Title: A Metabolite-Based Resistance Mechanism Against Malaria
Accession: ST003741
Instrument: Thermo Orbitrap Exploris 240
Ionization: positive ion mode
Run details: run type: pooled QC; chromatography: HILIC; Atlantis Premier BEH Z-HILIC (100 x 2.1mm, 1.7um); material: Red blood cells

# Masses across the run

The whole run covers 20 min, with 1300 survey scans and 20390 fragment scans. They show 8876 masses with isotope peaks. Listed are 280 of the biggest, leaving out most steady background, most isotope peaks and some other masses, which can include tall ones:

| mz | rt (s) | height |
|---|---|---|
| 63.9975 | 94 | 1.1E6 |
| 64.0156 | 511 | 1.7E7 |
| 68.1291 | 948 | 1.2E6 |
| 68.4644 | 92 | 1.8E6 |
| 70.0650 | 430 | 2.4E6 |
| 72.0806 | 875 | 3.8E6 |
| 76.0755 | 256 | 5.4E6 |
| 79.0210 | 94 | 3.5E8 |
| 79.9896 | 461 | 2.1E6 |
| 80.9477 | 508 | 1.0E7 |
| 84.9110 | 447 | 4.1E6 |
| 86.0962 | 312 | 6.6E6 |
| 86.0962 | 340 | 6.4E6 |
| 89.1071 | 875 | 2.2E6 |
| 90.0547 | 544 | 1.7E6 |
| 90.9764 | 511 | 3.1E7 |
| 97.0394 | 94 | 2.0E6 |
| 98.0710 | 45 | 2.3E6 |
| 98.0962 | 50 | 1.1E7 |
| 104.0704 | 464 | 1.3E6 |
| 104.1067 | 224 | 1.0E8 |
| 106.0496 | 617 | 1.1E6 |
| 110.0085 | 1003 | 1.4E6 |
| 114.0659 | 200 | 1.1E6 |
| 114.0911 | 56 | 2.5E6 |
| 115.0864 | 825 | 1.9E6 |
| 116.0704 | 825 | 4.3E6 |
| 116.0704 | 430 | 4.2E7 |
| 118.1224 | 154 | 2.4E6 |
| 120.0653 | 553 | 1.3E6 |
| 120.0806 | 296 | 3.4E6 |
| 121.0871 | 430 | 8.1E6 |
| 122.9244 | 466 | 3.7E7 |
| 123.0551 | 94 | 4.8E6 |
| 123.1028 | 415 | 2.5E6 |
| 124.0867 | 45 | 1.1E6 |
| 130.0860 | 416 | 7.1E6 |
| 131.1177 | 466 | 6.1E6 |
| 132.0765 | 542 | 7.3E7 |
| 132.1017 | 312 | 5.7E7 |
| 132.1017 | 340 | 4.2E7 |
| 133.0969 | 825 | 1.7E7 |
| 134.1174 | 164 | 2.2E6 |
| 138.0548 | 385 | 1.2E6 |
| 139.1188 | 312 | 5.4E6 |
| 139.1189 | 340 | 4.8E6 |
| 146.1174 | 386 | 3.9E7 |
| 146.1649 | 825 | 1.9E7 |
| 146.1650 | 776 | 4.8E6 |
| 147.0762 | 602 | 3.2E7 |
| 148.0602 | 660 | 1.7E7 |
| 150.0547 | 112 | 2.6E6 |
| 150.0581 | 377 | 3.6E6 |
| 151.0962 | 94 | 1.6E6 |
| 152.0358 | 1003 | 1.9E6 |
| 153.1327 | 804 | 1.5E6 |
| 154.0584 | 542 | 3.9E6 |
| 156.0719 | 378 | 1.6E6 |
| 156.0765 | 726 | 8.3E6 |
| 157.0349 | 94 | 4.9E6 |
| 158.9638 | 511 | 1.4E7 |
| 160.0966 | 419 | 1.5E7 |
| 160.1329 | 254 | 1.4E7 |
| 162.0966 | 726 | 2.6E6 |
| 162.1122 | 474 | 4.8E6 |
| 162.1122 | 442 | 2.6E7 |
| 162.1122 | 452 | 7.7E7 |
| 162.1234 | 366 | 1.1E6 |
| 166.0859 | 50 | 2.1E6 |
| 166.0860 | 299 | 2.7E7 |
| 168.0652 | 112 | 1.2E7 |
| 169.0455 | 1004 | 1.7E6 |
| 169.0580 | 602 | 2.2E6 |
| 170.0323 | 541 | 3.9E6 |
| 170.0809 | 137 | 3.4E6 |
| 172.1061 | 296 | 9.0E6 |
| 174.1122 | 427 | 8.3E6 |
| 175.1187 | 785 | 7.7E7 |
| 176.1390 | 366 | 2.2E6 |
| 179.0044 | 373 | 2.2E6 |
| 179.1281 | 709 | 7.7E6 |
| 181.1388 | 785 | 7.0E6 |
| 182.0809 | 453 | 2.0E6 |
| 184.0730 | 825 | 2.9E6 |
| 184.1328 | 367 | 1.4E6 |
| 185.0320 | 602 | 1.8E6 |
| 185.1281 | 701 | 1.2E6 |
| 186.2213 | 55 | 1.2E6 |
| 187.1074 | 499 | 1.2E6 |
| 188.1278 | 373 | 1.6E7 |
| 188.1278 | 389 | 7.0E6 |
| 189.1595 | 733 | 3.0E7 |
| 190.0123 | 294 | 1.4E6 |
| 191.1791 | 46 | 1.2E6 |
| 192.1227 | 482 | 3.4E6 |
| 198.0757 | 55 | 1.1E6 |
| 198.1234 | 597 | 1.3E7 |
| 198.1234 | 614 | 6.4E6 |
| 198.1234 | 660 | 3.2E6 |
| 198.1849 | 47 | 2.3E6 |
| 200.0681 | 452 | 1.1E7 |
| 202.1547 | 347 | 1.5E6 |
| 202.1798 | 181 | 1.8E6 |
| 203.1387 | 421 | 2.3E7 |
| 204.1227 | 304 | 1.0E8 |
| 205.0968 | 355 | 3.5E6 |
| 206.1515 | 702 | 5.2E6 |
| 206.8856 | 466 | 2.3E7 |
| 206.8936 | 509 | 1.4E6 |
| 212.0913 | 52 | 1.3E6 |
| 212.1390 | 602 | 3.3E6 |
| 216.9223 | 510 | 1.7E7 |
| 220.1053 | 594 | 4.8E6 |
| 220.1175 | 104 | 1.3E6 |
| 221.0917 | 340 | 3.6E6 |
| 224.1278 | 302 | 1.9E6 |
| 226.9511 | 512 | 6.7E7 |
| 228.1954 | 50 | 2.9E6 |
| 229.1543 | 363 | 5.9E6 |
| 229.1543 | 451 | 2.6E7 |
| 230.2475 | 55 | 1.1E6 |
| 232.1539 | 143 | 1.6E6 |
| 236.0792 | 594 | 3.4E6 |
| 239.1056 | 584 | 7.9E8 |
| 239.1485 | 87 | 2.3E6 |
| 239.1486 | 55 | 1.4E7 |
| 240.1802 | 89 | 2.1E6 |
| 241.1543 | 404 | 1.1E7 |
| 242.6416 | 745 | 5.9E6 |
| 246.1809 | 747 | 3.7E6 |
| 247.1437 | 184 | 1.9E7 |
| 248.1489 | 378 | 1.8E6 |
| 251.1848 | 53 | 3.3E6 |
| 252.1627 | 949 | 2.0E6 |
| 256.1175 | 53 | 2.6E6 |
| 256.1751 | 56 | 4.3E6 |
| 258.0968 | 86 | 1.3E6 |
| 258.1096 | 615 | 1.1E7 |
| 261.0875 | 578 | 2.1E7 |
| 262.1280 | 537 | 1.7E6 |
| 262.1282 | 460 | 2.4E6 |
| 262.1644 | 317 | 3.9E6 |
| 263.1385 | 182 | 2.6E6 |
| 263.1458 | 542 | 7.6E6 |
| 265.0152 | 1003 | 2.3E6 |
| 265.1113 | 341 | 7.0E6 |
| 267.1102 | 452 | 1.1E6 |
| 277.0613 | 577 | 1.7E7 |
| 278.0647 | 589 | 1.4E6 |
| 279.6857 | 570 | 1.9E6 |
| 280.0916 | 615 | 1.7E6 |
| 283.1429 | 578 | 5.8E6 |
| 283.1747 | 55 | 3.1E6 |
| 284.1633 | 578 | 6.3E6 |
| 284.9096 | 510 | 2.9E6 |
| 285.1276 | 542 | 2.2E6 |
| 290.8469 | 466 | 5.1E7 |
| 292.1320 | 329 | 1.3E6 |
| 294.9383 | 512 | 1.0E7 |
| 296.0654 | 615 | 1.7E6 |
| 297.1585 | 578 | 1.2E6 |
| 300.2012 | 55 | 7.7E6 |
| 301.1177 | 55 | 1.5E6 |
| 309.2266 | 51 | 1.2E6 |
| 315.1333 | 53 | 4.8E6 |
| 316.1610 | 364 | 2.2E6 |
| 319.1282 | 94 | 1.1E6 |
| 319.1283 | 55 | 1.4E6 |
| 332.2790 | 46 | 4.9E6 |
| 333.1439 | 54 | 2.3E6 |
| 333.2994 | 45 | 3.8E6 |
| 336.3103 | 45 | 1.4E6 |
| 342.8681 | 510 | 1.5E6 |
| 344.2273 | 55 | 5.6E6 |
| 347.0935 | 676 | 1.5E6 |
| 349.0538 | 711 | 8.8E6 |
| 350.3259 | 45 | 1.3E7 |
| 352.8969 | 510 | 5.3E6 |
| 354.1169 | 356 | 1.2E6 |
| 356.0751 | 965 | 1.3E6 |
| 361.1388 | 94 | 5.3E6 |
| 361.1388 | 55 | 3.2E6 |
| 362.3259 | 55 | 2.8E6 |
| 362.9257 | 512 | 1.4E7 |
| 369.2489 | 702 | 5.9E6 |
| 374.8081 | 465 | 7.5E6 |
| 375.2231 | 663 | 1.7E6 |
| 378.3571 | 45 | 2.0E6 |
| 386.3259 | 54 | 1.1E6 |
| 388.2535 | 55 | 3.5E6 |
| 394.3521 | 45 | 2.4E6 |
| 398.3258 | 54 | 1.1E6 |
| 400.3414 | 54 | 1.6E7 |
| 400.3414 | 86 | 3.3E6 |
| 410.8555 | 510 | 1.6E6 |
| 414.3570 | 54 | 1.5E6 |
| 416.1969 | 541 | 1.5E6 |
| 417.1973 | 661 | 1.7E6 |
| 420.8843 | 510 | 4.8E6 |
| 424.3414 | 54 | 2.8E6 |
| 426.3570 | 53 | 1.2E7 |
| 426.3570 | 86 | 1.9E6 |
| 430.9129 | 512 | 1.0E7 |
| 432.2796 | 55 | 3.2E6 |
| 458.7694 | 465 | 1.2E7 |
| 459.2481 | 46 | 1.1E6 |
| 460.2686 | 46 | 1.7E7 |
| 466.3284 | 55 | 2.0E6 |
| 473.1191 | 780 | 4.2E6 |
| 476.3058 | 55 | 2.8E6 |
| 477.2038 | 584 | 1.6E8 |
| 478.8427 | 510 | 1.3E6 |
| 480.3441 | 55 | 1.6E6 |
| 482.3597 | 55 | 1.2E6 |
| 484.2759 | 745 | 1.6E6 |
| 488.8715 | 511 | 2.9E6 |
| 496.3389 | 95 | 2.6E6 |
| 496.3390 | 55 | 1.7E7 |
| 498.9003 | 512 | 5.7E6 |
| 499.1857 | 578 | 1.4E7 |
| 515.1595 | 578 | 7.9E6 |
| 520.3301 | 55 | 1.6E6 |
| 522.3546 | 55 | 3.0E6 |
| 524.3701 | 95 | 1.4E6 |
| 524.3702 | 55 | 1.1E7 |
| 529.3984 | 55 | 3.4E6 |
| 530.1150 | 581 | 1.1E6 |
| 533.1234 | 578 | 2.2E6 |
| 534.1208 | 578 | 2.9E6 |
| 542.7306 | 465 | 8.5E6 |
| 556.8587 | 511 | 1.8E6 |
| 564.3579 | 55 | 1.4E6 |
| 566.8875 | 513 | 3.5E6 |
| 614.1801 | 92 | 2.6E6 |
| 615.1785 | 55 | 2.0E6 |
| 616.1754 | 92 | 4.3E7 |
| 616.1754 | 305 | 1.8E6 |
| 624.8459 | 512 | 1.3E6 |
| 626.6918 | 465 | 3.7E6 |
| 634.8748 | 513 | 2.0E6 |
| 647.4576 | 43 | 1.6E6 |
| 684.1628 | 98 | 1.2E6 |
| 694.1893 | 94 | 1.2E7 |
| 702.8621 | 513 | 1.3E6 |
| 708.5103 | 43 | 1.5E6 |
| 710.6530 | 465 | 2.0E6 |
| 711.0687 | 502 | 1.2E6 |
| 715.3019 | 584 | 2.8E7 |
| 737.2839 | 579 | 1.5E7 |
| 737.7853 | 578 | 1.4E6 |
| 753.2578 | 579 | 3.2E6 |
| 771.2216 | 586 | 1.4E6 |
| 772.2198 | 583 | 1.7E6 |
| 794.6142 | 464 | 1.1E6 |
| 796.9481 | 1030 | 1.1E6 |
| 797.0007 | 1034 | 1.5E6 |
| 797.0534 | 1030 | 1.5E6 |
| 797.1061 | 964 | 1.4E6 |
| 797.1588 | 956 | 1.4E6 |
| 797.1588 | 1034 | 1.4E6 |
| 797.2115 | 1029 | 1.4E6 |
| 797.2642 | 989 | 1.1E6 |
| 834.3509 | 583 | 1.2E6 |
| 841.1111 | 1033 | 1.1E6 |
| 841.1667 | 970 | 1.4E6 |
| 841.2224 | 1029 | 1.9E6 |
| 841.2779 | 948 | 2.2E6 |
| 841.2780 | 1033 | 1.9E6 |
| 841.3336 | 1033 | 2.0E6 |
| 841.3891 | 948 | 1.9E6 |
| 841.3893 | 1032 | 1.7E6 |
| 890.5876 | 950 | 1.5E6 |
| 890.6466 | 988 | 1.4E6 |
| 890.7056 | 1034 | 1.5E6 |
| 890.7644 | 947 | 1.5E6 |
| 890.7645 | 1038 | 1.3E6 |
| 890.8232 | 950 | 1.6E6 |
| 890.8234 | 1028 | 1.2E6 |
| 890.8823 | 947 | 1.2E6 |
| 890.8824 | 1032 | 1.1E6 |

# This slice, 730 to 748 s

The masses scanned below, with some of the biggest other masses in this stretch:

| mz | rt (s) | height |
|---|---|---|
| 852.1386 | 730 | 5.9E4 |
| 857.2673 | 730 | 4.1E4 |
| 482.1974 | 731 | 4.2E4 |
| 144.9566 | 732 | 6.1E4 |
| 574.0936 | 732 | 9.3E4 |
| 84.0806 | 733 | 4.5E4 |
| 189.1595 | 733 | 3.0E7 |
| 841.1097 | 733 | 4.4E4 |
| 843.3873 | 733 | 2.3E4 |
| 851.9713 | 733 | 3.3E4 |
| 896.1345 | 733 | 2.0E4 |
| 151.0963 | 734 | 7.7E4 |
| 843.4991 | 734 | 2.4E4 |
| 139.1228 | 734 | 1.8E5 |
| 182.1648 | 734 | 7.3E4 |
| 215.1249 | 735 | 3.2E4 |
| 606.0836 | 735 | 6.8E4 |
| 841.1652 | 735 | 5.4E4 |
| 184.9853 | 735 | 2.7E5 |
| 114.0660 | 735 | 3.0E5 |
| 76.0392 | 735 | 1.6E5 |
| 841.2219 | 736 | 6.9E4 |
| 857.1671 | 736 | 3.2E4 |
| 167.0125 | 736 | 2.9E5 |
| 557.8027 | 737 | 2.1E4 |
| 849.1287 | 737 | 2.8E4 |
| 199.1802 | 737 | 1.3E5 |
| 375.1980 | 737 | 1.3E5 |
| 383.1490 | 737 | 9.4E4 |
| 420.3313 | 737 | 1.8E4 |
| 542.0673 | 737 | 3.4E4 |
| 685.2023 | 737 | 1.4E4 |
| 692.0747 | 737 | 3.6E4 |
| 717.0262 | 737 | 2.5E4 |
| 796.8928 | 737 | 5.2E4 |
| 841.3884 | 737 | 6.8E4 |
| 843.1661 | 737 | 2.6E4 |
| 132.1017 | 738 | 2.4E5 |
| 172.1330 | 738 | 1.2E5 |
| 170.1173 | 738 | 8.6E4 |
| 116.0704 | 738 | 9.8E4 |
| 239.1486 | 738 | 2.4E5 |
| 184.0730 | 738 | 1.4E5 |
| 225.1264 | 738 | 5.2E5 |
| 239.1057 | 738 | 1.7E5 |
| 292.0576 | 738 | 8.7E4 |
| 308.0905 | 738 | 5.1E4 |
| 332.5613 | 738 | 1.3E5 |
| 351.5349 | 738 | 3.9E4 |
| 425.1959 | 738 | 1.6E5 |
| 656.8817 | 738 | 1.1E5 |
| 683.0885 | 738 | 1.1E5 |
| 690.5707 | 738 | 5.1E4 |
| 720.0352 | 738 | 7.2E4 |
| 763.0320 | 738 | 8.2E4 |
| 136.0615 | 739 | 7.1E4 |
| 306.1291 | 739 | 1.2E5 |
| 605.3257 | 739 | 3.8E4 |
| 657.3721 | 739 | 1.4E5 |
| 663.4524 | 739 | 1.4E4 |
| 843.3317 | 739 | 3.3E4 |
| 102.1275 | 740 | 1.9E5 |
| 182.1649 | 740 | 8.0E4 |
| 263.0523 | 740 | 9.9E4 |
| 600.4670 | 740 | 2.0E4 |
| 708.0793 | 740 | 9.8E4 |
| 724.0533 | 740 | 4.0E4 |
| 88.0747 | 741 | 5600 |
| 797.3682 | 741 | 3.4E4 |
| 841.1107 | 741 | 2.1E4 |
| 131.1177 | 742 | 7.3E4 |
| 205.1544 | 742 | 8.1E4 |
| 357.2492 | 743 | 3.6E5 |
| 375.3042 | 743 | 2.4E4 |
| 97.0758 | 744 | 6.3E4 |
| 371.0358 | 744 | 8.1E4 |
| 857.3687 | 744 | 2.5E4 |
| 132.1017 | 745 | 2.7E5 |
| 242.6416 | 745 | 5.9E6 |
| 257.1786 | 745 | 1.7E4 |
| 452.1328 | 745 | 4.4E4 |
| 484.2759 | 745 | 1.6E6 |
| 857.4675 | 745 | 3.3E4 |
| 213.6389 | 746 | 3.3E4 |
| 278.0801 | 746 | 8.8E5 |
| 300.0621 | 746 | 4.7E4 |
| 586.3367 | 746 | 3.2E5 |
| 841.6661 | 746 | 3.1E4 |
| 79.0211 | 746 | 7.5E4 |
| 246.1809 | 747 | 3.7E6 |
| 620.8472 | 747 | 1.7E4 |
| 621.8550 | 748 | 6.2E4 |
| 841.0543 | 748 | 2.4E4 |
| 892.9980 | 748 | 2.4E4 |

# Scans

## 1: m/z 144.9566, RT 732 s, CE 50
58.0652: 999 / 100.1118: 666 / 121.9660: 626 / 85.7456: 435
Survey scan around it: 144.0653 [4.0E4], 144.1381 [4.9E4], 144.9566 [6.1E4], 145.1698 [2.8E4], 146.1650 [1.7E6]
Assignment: Likely inorganic or metal-containing ion. A better scan would help confirm this. Estimated probability 0.78. The spectrum may be mixed.

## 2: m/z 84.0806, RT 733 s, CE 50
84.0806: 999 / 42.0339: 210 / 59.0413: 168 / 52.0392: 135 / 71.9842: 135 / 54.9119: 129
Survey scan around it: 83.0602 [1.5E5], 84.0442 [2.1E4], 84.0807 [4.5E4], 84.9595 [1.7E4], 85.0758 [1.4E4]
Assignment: The ion is C5H10N+. Possibly formed in the source.

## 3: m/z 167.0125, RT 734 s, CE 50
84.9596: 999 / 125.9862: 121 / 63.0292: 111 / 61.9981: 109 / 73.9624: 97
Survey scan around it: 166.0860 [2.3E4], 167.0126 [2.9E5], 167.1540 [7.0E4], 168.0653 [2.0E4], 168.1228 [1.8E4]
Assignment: Likely inorganic or metal-containing ion. Estimated probability 0.65.

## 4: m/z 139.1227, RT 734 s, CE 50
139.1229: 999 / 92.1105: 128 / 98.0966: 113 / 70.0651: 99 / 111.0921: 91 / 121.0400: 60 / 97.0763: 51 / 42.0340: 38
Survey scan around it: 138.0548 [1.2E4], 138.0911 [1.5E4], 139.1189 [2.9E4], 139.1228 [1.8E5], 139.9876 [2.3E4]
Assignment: The ion is C8H15N2+. Estimated probability 0.99.
Peaks:
- 139.1229: precursor
- 111.0921: C6H11N2+ (C2H4 lost)
- 98.0966: C6H12N+ (C2H3N lost)
- 97.0763: C5H9N2+ (C3H6 lost)
- 70.0651: C4H8N+ (C4H7N lost)
- 42.0340: C2H4N+ (C6H11N lost)

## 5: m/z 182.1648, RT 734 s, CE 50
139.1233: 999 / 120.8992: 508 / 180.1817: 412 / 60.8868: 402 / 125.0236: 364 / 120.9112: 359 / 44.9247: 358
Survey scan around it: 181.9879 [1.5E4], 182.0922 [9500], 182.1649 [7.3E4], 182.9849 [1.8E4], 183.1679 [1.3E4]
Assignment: The ion is C10H20N3+. A better scan would help confirm this. Much of the strong signal is not assigned to this ion.

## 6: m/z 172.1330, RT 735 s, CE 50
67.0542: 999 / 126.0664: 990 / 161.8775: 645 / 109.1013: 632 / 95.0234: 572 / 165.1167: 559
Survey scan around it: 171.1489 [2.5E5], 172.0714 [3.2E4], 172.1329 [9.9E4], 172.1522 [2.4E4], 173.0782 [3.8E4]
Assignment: The ion is C9H18NO2+.

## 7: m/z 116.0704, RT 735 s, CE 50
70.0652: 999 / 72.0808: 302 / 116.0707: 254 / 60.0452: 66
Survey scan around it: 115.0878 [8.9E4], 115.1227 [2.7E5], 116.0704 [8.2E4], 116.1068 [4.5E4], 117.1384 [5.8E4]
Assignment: Ion C5H10NO2+, likely [M+H]+ of C5H9NO2; structure open. Estimated probability 0.84. Class: Carboxylic acids and derivatives.
Possible structures for C5H9NO2 [M+H]+ (probability):
- Proline, O=C(O)C1CCCN1, p=37%
- 3-amino-4,4-dimethyloxetan-2-one, CC1(C)OC(=O)C1N, p=3%
- not listed, p=60%
Peaks:
- 116.0707: precursor
- 72.0808: C4H10N+ (CO2 lost)
- 70.0652: C4H8N+ (CH2O2 lost)
- 60.0452: C2H6NO+ (C3H4O lost)

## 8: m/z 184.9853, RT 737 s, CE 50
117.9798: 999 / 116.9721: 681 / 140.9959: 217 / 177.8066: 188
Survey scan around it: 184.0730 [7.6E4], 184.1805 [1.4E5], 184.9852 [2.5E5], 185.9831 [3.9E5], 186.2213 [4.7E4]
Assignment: Likely inorganic or metal-containing ion. Estimated probability 0.65.

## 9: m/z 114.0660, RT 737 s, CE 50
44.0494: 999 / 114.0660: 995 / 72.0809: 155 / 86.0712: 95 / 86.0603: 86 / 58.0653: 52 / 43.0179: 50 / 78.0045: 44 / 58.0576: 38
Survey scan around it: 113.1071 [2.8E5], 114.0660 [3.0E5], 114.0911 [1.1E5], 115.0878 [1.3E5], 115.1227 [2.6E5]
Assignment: [M+H]+ of C4H7N3O, probably Creatinine, CN1CC(=O)NC1=N. Estimated probability 0.87. Class: Carboxylic acids and derivatives.
Possible structures for C4H7N3O [M+H]+ (probability):
- Creatinine, CN1CC(=O)NC1=N, p=87%
- not listed, p=13%
Peaks:
- 114.0660: precursor
- 86.0712: C3H8N3+ (CO lost)
- 58.0653: C3H8N+ (CN2O lost)
- 44.0494: C2H6N+ (C2H2N2O lost)
- 43.0179: C2H3O+ (C2H5N3 lost)

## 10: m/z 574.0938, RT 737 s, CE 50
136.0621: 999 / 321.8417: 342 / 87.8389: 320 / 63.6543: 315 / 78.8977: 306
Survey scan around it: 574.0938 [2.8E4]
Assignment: Tentative composition C16H26N5O14P2+. Much of the strong signal is not assigned to this ion.

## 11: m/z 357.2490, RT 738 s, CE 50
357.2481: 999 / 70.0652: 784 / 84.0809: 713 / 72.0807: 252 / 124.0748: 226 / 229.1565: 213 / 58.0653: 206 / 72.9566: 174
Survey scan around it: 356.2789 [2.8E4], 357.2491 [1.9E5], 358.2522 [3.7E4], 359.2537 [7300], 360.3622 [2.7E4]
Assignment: Ion C17H33N4O4+, likely [M+H]+ of C17H32N4O4; structure open. Estimated probability 0.73.
Peaks:
- 357.2481: precursor
- 229.1565: C14H19N3+•
- 124.0748: C7H10NO+
- 84.0809: C5H10N+
- 72.0807: C4H10N+
- 70.0652: C4H8N+
- 58.0653: C3H8N+

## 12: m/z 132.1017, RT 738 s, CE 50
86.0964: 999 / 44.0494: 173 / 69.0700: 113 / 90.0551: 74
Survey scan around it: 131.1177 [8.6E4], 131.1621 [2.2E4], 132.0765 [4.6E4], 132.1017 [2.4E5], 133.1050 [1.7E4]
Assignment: [M+H]+ of C6H13NO2; probably Leucine, CC(C)CC(N)C(=O)O or a near isomer. Estimated probability 0.82. Class: Carboxylic acids and derivatives.
Peaks:
- 90.0551: C3H8NO2+ (C3H6 lost)
- 86.0964: C5H12N+ (CH2O2 lost)
- 69.0700: C5H9+ (CH5NO2 lost)
- 44.0494: C2H6N+ (C4H8O2 lost)

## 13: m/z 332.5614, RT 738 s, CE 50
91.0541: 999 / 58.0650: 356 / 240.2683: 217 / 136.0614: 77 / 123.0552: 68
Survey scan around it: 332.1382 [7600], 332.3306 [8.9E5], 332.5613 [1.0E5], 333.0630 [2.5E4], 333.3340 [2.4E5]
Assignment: Low-mass fragments fit 123.0552 C6H7N2O+, 91.0541 C7H7+, 58.0650 C3H8N+. The spectrum may be mixed.

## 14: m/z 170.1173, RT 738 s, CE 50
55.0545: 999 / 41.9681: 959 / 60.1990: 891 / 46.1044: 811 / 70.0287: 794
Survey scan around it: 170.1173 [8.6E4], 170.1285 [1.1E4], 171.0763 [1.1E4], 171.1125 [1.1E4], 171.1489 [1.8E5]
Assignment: Ion C9H16NO2+, likely [M+H]+ of C9H15NO2; structure open. Much of the strong signal is not assigned to this ion.

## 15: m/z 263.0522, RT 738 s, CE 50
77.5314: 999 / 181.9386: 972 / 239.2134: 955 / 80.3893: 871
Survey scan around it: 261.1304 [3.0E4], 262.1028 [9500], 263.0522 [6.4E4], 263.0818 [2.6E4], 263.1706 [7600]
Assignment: Tentative composition C6H16O9P+. A better scan would help confirm this. Much of the strong signal is not assigned to this ion.

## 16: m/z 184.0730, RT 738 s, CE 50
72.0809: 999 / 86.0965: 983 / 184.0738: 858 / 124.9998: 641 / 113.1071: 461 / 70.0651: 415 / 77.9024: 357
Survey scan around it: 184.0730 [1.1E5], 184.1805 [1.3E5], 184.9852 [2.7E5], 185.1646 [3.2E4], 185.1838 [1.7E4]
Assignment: The ion is C5H15NO4P+. Estimated probability 0.98. Class: Organic phosphoric acids and derivatives. A better scan would help confirm this. The spectrum may be mixed.
Peaks:
- 184.0738: precursor
- 124.9998: C2H6O4P+ (C3H9N lost)
- 86.0965: C5H12N+ (H3PO4 lost)
- 72.0809: C4H10N+
- 70.0651: C4H8N+

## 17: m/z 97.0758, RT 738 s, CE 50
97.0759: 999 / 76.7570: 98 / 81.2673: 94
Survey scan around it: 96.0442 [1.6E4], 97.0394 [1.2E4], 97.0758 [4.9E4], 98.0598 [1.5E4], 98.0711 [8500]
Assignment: The ion is C5H9N2+. A better scan would help confirm this.

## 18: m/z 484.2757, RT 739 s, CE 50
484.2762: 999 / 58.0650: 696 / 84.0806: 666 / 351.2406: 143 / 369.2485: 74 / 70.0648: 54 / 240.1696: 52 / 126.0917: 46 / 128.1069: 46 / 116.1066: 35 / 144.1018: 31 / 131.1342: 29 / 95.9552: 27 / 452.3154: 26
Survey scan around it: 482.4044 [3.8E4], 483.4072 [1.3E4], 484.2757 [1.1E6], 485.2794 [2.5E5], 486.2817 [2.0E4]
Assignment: Low-mass fragments fit 128.1069 C7H14NO+, 126.0917 C7H12NO+, 116.1066 C6H14NO+, 84.0806 C5H10N+, 70.0648 C4H8N+, 58.0650 C3H8N+. Formula candidates: C21H42NO11+ 0.23.

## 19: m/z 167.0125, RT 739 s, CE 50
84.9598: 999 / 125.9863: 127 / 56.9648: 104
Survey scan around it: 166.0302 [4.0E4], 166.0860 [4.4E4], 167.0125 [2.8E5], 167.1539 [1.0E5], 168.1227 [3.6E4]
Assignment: Reads as calcium adduct ion (CaC5H7N2O2+). A better scan would help confirm this. Estimated probability 0.74.

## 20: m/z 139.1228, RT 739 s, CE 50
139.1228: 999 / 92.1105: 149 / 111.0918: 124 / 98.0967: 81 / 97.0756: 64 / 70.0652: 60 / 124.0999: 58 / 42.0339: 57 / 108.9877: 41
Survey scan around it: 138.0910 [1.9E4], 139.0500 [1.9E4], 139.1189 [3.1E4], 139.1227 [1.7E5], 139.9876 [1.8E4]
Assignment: The ion is C8H15N2+. Estimated probability 1.00.
Peaks:
- 139.1228: precursor
- 111.0918: C6H11N2+ (C2H4 lost)
- 98.0967: C6H12N+ (C2H3N lost)
- 97.0756: C5H9N2+ (C3H6 lost)
- 70.0652: C4H8N+ (C4H7N lost)
- 42.0339: C2H4N+ (C6H11N lost)

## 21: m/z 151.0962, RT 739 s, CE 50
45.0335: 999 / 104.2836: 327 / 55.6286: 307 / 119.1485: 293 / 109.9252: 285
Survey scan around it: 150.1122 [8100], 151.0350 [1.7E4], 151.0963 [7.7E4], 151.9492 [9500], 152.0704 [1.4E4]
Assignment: Ion C6H15O4+, likely [M+H]+ of C6H14O4; structure open. Much of the strong signal is not assigned to this ion.

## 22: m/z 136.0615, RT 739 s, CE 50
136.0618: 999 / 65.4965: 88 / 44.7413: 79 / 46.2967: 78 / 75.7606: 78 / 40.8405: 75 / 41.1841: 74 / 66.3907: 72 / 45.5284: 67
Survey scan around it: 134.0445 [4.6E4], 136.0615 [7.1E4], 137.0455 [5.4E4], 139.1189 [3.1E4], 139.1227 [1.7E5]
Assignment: Tentative composition C5H6N5+. A better scan would help confirm this.

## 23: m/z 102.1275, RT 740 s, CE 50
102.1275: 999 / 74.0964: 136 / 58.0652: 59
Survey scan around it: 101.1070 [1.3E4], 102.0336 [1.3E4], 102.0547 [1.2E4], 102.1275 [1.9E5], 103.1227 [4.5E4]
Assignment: Ion C6H16N+, likely [M+H]+ of C6H15N; structure open. Estimated probability 0.91. Class: Organonitrogen compounds.
Possible structures for C6H15N [M+H]+ (probability):
- Triethylamine, CCN(CC)CC, p=50%
- not listed, p=50%
Peaks:
- 102.1275: precursor
- 74.0964: C4H12N+ (C2H4 lost)
- 58.0652: C3H8N+ (C3H8 lost)

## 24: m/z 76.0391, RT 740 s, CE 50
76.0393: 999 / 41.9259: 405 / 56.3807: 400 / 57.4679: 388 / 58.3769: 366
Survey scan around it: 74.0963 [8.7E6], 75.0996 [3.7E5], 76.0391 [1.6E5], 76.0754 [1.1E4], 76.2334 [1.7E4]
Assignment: The ion is C2H6NO2+. Possibly formed in the source. Much of the strong signal is not assigned to this ion.

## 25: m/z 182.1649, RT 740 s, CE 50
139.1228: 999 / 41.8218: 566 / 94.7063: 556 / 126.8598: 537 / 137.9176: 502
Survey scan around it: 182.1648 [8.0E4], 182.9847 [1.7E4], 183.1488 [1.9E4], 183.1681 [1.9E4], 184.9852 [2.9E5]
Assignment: Ion C10H20N3+, likely [M+H]+ of C10H19N3; structure open. Much of the strong signal is not assigned to this ion.

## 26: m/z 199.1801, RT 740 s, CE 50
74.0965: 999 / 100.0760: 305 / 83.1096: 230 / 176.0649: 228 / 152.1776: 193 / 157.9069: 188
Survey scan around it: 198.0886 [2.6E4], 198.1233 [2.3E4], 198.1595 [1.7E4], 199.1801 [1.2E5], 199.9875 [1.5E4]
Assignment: Tentative composition C11H23N2O+. Estimated probability 0.68. Class: Organic carbonic acids and derivatives.
Possible structures for C11H22N2O [M+H]+ (probability):
- 3-cyclohexyl-1,1-diethylurea, CCN(CC)C(=O)NC1CCCCC1, p=20%
- not listed, p=80%
Peaks:
- 100.0760: C5H10NO+ (C6H13N lost)
- 74.0965: C4H12N+

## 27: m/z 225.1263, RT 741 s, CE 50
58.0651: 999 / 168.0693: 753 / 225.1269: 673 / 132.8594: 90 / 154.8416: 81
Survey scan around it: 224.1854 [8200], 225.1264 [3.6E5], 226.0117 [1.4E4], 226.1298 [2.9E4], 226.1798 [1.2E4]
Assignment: Ion C8H21N2O3S+, likely [M+H]+ of C8H20N2O3S; structure open. Estimated probability 0.81.
Peaks:
- 225.1269: precursor
- 168.0693: C5H14NO3S+ (C3H7N lost)
- 58.0651: C3H8N+

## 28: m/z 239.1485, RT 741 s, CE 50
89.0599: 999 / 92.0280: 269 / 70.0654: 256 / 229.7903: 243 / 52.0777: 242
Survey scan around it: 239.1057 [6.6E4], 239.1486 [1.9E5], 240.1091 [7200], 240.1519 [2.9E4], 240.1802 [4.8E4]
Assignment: Low-mass fragments fit 89.0599 C4H9O2+, 70.0654 C4H8N+.

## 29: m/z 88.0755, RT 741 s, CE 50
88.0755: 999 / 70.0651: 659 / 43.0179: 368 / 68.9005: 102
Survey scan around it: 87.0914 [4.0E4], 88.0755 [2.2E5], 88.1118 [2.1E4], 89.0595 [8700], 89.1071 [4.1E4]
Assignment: Ion C4H10NO+, likely [M+H]+ of C4H9NO; structure open. Estimated probability 0.86.
Possible structures for C4H9NO [M+H]+ (probability):
- 2-(1-Aziridinyl)ethanol, OCCN1CC1, p=30%
- 3-aminobut-3-en-2-ol, C=C(N)C(C)O, p=4%
- not listed, p=66%
Peaks:
- 88.0755: precursor
- 70.0651: C4H8N+ (H2O lost)
- 43.0179: C2H3O+ (C2H7N lost)

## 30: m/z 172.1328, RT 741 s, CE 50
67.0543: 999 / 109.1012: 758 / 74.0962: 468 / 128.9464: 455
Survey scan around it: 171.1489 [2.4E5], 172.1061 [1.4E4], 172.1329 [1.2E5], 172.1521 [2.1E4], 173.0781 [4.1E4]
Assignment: Ion C9H18NO2+, likely [M+H]+ of C9H17NO2; structure open. Estimated probability 0.73.
Possible structures for C9H17NO2 [M+H]+ (probability):
- 1-Amino-4-ethylcyclohexanecarboxylic acid, CCC1CCC(N)(C(=O)O)CC1, p=29%
- not listed, p=71%
Peaks:
- 109.1012: C8H13+ (CH5NO2 lost)
- 74.0962: C4H12N+ (C5H6O2 lost)
- 67.0543: C5H7+

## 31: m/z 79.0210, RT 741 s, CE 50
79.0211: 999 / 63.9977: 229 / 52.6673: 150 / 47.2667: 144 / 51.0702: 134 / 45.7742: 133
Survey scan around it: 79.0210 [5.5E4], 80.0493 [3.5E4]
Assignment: [M+H]+ of C2H6OS; best candidate, uncertain: Dimethyl sulfoxide, C[S+](C)[O-].

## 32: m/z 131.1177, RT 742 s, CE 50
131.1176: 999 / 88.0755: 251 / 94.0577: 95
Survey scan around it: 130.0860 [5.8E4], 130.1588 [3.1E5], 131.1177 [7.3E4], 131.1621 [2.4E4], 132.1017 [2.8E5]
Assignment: Ion C6H15N2O+, likely [M+H]+ of C6H14N2O; structure open. A better scan would help confirm this. Estimated probability 0.82.
Possible structures for C6H14N2O [M+H]+ (probability):
- 1-Piperazineethanol, OCCN1CCNCC1, p=23%
- not listed, p=77%
Peaks:
- 131.1176: precursor
- 88.0755: C4H10NO+ (C2H5N lost)

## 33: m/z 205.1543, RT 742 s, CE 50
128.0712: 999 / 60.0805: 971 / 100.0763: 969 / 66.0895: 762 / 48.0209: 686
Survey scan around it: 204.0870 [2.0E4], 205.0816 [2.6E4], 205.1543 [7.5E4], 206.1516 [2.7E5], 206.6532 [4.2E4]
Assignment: Tentative composition C9H21N2O3+. Estimated probability 0.79.
Possible structures (probability):
- 3-Hydroxy-N6,N6,N6-trimethyl-lysine, C[N+](C)(C)CCCC(O)C(N)C(=O)O as [M]+, p=28%
- 3-Hydroxy-N6,N6,N6-trimethyl-lysine, C[N+](C)(C)CCCC(O)C(N)C(=O)[O-] as [M+H]+, p=4%
- not listed, p=68%
Peaks:
- 128.0712: C6H10NO2+
- 100.0763: C5H10NO+
- 60.0805: C3H10N+

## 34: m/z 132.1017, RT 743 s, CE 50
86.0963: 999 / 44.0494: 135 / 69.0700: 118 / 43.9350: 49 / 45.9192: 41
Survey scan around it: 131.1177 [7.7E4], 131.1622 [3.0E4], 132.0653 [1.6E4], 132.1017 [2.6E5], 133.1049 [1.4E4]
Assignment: [M+H]+ of C6H13NO2; probably Leucine, CC(C)CC(N)C(=O)O or a near isomer. Estimated probability 0.82. Class: Carboxylic acids and derivatives.
Peaks:
- 86.0963: C5H12N+ (CH2O2 lost)
- 69.0700: C5H9+ (CH5NO2 lost)
- 44.0494: C2H6N+ (C4H8O2 lost)

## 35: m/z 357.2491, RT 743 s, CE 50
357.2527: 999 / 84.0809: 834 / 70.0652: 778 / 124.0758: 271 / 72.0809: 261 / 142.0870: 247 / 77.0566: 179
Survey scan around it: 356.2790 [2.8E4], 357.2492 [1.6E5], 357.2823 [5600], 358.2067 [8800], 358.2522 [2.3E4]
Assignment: Formula candidates: C17H33N4O4+ 0.81. Top candidate: [M+H]+ of C17H32N4O4. Under C17H33N4O4+: peaks explained: 142.0870 C7H12NO2+, 124.0758 C7H10NO+, 84.0809 C5H10N+, 72.0809 C4H10N+, 70.0652 C4H8N+.

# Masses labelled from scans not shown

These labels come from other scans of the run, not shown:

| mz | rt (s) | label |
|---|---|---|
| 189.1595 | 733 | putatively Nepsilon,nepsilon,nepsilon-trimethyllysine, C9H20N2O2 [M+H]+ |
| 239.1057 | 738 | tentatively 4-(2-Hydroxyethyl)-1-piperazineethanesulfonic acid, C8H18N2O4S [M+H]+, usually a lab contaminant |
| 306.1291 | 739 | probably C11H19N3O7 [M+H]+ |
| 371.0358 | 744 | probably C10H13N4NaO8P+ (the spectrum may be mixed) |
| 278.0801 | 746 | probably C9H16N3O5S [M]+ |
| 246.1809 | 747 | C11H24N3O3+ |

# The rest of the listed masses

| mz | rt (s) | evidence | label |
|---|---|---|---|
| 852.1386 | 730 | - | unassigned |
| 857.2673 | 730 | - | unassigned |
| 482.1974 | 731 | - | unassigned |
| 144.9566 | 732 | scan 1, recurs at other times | probably an inorganic or metal-containing ion (perhaps background, or a peak's tail) |
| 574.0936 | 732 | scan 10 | tentatively C16H26N5O14P2+ (the spectrum may be mixed) |
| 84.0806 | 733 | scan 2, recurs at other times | probably C5H10N+ (perhaps background, or a peak's tail) |
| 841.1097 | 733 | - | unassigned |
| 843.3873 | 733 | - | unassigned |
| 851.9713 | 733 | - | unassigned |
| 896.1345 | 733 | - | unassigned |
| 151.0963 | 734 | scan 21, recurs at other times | probably C6H14O4 [M+H]+ (the spectrum may be mixed) (perhaps background, or a peak's tail) |
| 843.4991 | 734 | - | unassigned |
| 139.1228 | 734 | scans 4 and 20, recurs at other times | C8H15N2+ (perhaps background, or a peak's tail) |
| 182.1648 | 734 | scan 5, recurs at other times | probably C10H20N3+ (the spectrum may be mixed) (perhaps background, or a peak's tail) |
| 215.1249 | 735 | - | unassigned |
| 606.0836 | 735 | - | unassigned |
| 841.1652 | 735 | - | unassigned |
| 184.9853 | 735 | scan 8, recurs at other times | probably an inorganic or metal-containing ion (perhaps background, or a peak's tail) |
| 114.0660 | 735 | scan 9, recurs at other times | likely Creatinine, C4H7N3O [M+H]+ (perhaps background, or a peak's tail) |
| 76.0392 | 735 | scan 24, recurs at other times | probably C2H6NO2+ (the spectrum may be mixed) (perhaps background, or a peak's tail) |
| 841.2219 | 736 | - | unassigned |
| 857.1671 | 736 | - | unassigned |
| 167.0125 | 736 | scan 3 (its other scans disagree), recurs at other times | probably an inorganic or metal-containing ion (perhaps background, or a peak's tail) |
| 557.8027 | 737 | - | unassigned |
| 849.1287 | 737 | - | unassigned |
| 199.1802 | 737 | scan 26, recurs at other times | tentatively C11H23N2O+ (perhaps background, or a peak's tail) |
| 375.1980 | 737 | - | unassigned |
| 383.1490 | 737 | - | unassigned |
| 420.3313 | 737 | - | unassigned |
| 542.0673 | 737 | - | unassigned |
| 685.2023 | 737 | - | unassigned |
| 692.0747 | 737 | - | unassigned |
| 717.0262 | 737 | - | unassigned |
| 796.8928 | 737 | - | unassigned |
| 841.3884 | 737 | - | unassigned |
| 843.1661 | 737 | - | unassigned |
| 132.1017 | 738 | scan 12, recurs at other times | likely Leucine or an isomer, C6H13NO2 [M+H]+ (perhaps background, or a peak's tail) |
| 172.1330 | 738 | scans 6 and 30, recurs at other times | probably C9H17NO2 [M+H]+ (perhaps background, or a peak's tail) |
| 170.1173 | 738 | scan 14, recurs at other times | probably C9H15NO2 [M+H]+ (the spectrum may be mixed) (perhaps background, or a peak's tail) |
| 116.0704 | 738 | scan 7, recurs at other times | probably C5H9NO2 [M+H]+ (perhaps background, or a peak's tail) |
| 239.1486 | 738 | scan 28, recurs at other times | unassigned (perhaps background, or a peak's tail) |
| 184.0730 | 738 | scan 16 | probably C5H15NO4P+ (the spectrum may be mixed) |
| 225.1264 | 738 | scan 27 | probably C8H20N2O3S [M+H]+ |
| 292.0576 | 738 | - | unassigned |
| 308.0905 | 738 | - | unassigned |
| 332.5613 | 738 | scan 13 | unassigned |
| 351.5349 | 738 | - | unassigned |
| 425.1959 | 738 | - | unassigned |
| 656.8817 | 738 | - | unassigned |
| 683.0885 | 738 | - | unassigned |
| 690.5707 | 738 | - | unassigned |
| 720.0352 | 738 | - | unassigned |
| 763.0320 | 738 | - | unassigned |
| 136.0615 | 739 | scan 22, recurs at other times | tentatively C5H6N5+ (perhaps background, or a peak's tail) |
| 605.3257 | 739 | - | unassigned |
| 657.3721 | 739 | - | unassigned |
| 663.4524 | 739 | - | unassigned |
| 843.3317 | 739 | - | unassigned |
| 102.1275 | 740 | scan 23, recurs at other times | probably C6H15N [M+H]+ (perhaps background, or a peak's tail) |
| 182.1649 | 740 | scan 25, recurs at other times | probably C10H19N3 [M+H]+ (the spectrum may be mixed) (perhaps background, or a peak's tail) |
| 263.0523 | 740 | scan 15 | tentatively C6H16O9P+ (the spectrum may be mixed) |
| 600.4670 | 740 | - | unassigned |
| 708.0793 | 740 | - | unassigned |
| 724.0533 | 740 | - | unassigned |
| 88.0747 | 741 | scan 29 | probably C4H9NO [M+H]+ |
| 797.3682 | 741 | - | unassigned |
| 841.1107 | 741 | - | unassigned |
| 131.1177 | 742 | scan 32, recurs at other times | probably C6H14N2O [M+H]+ (perhaps background, or a peak's tail) |
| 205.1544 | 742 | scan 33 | tentatively C9H21N2O3+ |
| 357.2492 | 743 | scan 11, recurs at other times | probably C17H32N4O4 [M+H]+ (perhaps background, or a peak's tail) |
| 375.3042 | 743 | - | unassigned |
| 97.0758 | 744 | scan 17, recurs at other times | probably C5H9N2+ (perhaps background, or a peak's tail) |
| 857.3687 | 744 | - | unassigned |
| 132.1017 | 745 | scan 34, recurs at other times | likely Leucine or an isomer, C6H13NO2 [M+H]+ (perhaps background, or a peak's tail) |
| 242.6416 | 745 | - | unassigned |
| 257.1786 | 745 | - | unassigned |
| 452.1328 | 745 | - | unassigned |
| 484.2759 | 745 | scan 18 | unassigned |
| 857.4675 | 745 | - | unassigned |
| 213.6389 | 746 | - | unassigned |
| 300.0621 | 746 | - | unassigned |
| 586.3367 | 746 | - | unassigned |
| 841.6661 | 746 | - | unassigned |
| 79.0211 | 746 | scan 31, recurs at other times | tentatively Dimethyl sulfoxide, C2H6OS [M+H]+, usually a lab contaminant (perhaps background, or a peak's tail) |
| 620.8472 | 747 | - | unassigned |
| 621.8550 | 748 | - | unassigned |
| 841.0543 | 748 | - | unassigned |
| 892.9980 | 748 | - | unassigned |